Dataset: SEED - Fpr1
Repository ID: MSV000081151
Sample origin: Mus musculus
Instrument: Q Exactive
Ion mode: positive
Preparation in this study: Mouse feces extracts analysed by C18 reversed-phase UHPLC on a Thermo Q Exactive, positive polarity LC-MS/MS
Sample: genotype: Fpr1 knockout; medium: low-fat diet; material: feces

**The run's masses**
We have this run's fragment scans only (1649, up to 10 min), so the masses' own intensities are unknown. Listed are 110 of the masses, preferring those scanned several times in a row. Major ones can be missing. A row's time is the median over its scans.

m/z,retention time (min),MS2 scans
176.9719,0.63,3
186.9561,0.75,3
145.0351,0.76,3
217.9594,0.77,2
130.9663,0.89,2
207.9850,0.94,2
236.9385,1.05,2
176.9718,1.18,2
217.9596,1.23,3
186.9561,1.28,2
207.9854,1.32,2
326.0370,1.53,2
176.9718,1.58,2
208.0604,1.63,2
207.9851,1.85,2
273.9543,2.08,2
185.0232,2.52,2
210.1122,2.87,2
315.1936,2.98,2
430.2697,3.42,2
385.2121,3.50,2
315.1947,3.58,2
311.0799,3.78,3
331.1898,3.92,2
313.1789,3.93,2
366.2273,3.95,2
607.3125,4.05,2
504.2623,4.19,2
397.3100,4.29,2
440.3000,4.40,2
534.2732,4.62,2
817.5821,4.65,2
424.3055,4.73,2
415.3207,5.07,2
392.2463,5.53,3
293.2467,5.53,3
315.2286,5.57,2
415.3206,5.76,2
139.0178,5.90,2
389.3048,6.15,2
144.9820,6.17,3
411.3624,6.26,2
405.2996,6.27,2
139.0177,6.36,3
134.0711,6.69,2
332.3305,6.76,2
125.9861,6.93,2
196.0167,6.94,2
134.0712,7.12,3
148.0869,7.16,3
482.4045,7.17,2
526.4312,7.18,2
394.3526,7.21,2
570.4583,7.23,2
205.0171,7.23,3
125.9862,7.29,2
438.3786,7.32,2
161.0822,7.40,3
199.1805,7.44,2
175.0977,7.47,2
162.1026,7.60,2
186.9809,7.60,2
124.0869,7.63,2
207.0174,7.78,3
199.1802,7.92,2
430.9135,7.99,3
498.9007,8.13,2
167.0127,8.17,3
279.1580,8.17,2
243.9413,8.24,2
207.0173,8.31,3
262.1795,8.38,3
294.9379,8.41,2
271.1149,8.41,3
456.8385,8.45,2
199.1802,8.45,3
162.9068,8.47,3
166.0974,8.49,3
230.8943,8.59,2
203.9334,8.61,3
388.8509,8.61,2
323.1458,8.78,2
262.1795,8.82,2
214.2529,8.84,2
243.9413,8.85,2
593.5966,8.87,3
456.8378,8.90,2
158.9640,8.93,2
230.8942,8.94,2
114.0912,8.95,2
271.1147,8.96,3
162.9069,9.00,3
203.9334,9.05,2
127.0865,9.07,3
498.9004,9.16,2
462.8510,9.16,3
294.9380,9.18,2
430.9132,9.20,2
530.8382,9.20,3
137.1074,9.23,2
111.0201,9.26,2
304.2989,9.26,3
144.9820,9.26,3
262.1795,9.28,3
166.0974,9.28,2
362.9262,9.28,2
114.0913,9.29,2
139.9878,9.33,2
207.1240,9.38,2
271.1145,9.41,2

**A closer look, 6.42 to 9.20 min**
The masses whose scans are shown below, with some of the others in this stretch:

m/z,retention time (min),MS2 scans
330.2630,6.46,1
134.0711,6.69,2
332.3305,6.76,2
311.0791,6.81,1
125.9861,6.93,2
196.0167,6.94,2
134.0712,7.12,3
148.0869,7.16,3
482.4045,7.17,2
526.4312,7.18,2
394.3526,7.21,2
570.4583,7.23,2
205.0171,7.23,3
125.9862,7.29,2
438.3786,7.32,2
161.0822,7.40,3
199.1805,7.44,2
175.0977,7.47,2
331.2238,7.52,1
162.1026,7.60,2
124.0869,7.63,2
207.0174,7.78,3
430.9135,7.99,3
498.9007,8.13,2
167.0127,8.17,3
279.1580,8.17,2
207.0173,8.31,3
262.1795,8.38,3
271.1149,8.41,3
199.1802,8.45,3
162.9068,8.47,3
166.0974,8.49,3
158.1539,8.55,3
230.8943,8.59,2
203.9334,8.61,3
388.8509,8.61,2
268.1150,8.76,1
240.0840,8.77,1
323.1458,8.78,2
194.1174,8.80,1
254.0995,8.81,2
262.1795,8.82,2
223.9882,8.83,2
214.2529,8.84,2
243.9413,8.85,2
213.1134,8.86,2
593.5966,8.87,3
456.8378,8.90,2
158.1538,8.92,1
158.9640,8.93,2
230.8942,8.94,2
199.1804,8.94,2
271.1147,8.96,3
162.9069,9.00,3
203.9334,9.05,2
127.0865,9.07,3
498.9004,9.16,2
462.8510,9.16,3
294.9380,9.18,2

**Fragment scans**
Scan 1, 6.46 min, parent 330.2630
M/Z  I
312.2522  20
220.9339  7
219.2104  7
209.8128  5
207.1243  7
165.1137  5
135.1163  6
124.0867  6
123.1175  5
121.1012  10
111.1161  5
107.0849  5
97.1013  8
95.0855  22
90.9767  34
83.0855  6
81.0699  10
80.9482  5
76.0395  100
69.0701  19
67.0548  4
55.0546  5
Tentatively 3-hydroxyhexadecanoyl glycine, CCCCCCCCCCCCCC(O)CC(=O)NCC(=O)O or a related isomer (C18H35NO4, [M+H]+).
Peak formulas, by exact mass:
  55.0546 = C4H7+
  67.0548 = C5H7+
  69.0701 = C5H9+
  76.0395 = C2H6NO2+
  81.0699 = C6H9+
  83.0855 = C6H11+
  95.0855 = C7H11+
  97.1013 = C7H13+
  107.0849 = C8H11+
  111.1161 = C8H15+
  121.1012 = C9H13+
  123.1175 = C9H15+
  135.1163 = C10H15+
  219.2104 = C16H27+
  312.2522 = C18H34NO3+ loss of H2O

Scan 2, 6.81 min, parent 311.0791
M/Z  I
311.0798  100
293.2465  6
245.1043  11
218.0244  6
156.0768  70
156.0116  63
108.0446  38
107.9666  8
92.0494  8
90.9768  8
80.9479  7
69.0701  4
[M+H]+ of C12H14N4O4S, probably Sulfadimethoxine, COc1cc(NS(=O)(=O)c2ccc(N)cc2)nc(OC)n1. Class: Benzene and substituted derivatives.
Chance of each structure for C12H14N4O4S [M+H]+:
  Sulfadimethoxine, COc1cc(NS(=O)(=O)c2ccc(N)cc2)nc(OC)n1 77%
  sulphamoprine, COc1cc(OC)nc(NS(=O)(=O)c2ccc(N)cc2)n1 9%
  Sulfadoxine, COc1ncnc(NS(=O)(=O)c2ccc(N)cc2)c1OC 5%
  none of these 9%
Peak formulas, by exact mass:
  69.0701 = C5H9+
  92.0494 = C6H6N+ (*c1ccc(N)cc1)
  108.0446 = C6H6NO+
  156.0116 = C6H6NO2S+ (*S(=O)(=O)c1ccc(N)cc1)
  156.0768 = C6H10N3O2+ (*Nc1cc(OC)nc(OC)n1)
  311.0798 = C12H15N4O4S+ precursor

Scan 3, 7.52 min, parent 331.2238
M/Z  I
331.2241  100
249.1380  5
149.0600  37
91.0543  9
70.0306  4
Tentative composition C19H32NaO3+. This ion alone may not settle the call.
Peak formulas, by exact mass:
  91.0543 = C7H7+
  149.0600 = C9H9O2+
  331.2241 = C19H32NaO3+ precursor

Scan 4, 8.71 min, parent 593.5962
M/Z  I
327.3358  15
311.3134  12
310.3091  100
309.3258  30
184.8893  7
Composition C38H77N2O2+; not identified further.

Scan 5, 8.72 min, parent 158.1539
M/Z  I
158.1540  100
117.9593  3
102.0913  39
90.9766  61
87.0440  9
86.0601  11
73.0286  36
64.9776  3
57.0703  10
Tentative composition C9H20NO+.

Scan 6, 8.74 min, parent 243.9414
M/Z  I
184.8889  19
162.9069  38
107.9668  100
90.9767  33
Likely inorganic or metal-containing ion.

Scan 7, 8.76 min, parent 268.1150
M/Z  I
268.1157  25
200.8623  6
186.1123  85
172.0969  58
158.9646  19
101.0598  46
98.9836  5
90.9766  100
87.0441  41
Ion C11H19NNaO5+, likely [M+Na]+ of C11H19NO5; structure open. This ion alone may not settle the call.
Peak formulas, by exact mass:
  87.0441 = C4H7O2+
  101.0598 = C5H9O2+
  172.0969 = C8H14NO3+ loss of C3H5NaO2
  186.1123 = C9H16NO3+ loss of C2H3NaO2
  268.1157 = C11H19NNaO5+ precursor

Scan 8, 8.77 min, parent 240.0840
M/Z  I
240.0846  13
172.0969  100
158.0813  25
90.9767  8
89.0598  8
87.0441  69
Tentative composition C9H15NNaO5+. This ion alone may not settle the call.
Peak formulas, by exact mass:
  87.0441 = C4H7O2+
  89.0598 = C4H9O2+
  158.0813 = C7H12NO3+ loss of C2H3NaO2
  172.0969 = C8H14NO3+ loss of CHNaO2
  240.0846 = C9H15NNaO5+ precursor

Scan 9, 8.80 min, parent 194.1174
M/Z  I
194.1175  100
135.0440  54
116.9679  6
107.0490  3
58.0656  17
Tentatively (4-carboxyphenyl)methyl-trimethylazanium, C[N+](C)(C)Cc1ccc(C(=O)O)cc1 (C11H16NO2, [M]+).
Chance of each structure for C11H16NO2 [M]+:
  (4-carboxyphenyl)methyl-trimethylazanium, C[N+](C)(C)Cc1ccc(C(=O)O)cc1 57%
  (3-carboxyphenyl)methyl-trimethylazanium, C[N+](C)(C)Cc1cccc(C(=O)O)c1 6%
  none of these 37%
Peak formulas, by exact mass:
  58.0656 = C3H8N+
  107.0490 = C7H7O+ loss of C4H9NO
  135.0440 = C8H7O2+ loss of C3H9N
  194.1175 = C11H16NO2+ precursor

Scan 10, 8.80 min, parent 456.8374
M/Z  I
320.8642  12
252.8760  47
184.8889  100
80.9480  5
Likely inorganic or metal-containing ion.

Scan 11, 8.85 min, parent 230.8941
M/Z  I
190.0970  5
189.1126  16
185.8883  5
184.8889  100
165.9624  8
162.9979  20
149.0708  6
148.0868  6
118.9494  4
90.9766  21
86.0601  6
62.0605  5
Mass differences fit CH2O2 to 184.8889.

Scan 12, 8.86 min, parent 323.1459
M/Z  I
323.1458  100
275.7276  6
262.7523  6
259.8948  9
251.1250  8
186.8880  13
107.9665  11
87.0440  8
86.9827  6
Tentative composition C15H24NaO6+. This ion alone may not settle the call.

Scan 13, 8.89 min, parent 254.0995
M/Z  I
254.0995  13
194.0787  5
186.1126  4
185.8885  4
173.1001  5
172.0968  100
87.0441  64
Tentatively 2-[acetyl(2-acetyloxyethyl)amino]ethyl acetate, CC(=O)OCCN(CCOC(C)=O)C(C)=O (C10H17NO5, [M+Na]+). Class: Carboxylic acids and derivatives.
Chance of each structure for C10H17NO5 [M+Na]+:
  2-[acetyl(2-acetyloxyethyl)amino]ethyl acetate, CC(=O)OCCN(CCOC(C)=O)C(C)=O 65%
  none of these 35%
Peak formulas, by exact mass:
  87.0441 = C4H7O2+
  172.0968 = C8H14NO3+ loss of C2H3NaO2
  186.1126 = C9H16NO3+ loss of CHNaO2
  194.0787 = C8H13NNaO3+ loss of C2H4O2
  254.0995 = C10H17NNaO5+ precursor

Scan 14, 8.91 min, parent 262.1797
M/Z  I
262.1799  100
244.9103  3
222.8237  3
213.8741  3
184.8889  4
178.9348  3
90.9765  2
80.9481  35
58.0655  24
Tentative composition C16H24NO2+. This scan alone may not settle the call.

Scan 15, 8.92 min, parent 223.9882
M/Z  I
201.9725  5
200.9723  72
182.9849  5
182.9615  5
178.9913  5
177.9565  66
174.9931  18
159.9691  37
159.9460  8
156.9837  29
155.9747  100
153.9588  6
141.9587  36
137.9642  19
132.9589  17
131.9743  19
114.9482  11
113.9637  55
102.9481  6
Likely inorganic or metal-containing ion.

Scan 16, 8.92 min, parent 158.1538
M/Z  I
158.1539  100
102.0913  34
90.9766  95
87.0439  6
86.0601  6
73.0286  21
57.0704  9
Tentative composition C9H20NO+.

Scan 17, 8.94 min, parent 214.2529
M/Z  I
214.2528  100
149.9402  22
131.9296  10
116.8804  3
Composition C14H32N+; not identified further.

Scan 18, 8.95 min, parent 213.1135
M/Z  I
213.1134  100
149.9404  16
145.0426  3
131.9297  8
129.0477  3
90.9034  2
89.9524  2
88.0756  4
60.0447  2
Tentative composition C12H13N4+. This scan alone may not settle the call.

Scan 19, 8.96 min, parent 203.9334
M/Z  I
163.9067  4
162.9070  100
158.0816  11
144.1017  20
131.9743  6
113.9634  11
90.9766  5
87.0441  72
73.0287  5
Unassigned.

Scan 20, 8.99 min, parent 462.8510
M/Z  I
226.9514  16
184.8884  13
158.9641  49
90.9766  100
Probably not a sample metabolite as such: salt cluster ion, C4H8O10Cl2Na6K+.

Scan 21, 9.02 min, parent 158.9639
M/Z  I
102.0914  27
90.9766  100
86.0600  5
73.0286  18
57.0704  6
Likely salt cluster ion. This scan alone may not settle the call.

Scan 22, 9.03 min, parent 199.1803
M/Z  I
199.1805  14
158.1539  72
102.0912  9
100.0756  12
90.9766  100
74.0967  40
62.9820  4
Tentative composition C11H23N2O+.
Peak formulas, by exact mass:
  74.0967 = C4H12N+
  100.0756 = C5H10NO+ loss of C6H13N
  102.0912 = C5H12NO+ loss of C6H11N
  158.1539 = C9H20NO+ loss of C2H3N
  199.1805 = C11H23N2O+ precursor

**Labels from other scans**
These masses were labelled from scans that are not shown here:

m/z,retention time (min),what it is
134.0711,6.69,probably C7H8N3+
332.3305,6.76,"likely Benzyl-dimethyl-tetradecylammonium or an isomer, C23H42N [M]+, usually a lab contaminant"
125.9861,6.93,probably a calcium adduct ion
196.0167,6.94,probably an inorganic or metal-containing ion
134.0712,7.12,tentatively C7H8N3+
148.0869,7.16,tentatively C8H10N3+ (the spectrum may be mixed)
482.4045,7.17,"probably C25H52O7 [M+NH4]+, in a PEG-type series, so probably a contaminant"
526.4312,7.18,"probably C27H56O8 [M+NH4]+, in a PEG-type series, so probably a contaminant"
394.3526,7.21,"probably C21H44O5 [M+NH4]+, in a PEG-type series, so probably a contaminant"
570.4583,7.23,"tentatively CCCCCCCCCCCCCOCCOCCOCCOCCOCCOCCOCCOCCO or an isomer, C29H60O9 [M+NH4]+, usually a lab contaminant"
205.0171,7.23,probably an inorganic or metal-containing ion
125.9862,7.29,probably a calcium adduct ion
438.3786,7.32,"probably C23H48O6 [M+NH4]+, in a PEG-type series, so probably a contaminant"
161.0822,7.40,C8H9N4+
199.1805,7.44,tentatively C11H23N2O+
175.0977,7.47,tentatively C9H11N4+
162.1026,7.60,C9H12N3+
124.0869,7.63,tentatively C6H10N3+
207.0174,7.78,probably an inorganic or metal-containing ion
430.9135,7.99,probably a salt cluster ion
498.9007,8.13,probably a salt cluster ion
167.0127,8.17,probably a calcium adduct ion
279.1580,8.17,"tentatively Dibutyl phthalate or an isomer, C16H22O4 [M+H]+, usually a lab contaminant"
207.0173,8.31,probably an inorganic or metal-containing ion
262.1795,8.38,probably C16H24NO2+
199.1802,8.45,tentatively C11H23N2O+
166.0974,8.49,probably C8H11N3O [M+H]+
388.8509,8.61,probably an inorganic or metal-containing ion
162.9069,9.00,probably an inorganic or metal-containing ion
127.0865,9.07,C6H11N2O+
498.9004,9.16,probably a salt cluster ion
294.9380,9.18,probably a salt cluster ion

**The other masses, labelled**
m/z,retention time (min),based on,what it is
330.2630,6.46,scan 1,"tentatively 3-hydroxyhexadecanoyl glycine or an isomer, C18H35NO4 [M+H]+"
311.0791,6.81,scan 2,"likely Sulfadimethoxine, C12H14N4O4S [M+H]+, often an added standard"
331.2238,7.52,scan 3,tentatively C19H32NaO3+
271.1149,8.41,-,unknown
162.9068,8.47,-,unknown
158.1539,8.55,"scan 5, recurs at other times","tentatively C9H20NO+ (perhaps background, or a peak's tail)"
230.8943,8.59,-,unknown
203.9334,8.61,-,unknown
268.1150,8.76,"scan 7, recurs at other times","probably C11H19NO5 [M+Na]+ (perhaps background, or a peak's tail)"
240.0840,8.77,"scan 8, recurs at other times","tentatively C9H15NNaO5+ (perhaps background, or a peak's tail)"
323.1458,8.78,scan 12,tentatively C15H24NaO6+
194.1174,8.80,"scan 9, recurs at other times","tentatively (4-carboxyphenyl)methyl-trimethylazanium, C11H16NO2 [M]+, usually a lab contaminant (perhaps background, or a peak's tail)"
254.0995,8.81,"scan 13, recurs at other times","tentatively 2-[acetyl(2-acetyloxyethyl)amino]ethyl acetate, C10H17NO5 [M+Na]+, usually a lab contaminant (perhaps background, or a peak's tail)"
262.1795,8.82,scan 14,tentatively C16H24NO2+
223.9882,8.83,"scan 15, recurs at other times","probably an inorganic or metal-containing ion (perhaps background, or a peak's tail)"
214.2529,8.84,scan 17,probably C14H32N+
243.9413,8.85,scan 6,probably an inorganic or metal-containing ion
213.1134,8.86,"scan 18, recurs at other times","tentatively C12H13N4+ (perhaps background, or a peak's tail)"
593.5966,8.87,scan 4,probably C38H77N2O2+
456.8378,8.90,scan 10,probably an inorganic or metal-containing ion
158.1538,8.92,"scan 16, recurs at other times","tentatively C9H20NO+ (perhaps background, or a peak's tail)"
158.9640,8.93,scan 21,probably a salt cluster ion
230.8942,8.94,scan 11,unknown
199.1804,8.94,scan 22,tentatively C11H23N2O+
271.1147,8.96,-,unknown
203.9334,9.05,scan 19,unknown
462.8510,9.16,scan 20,probably a salt cluster ion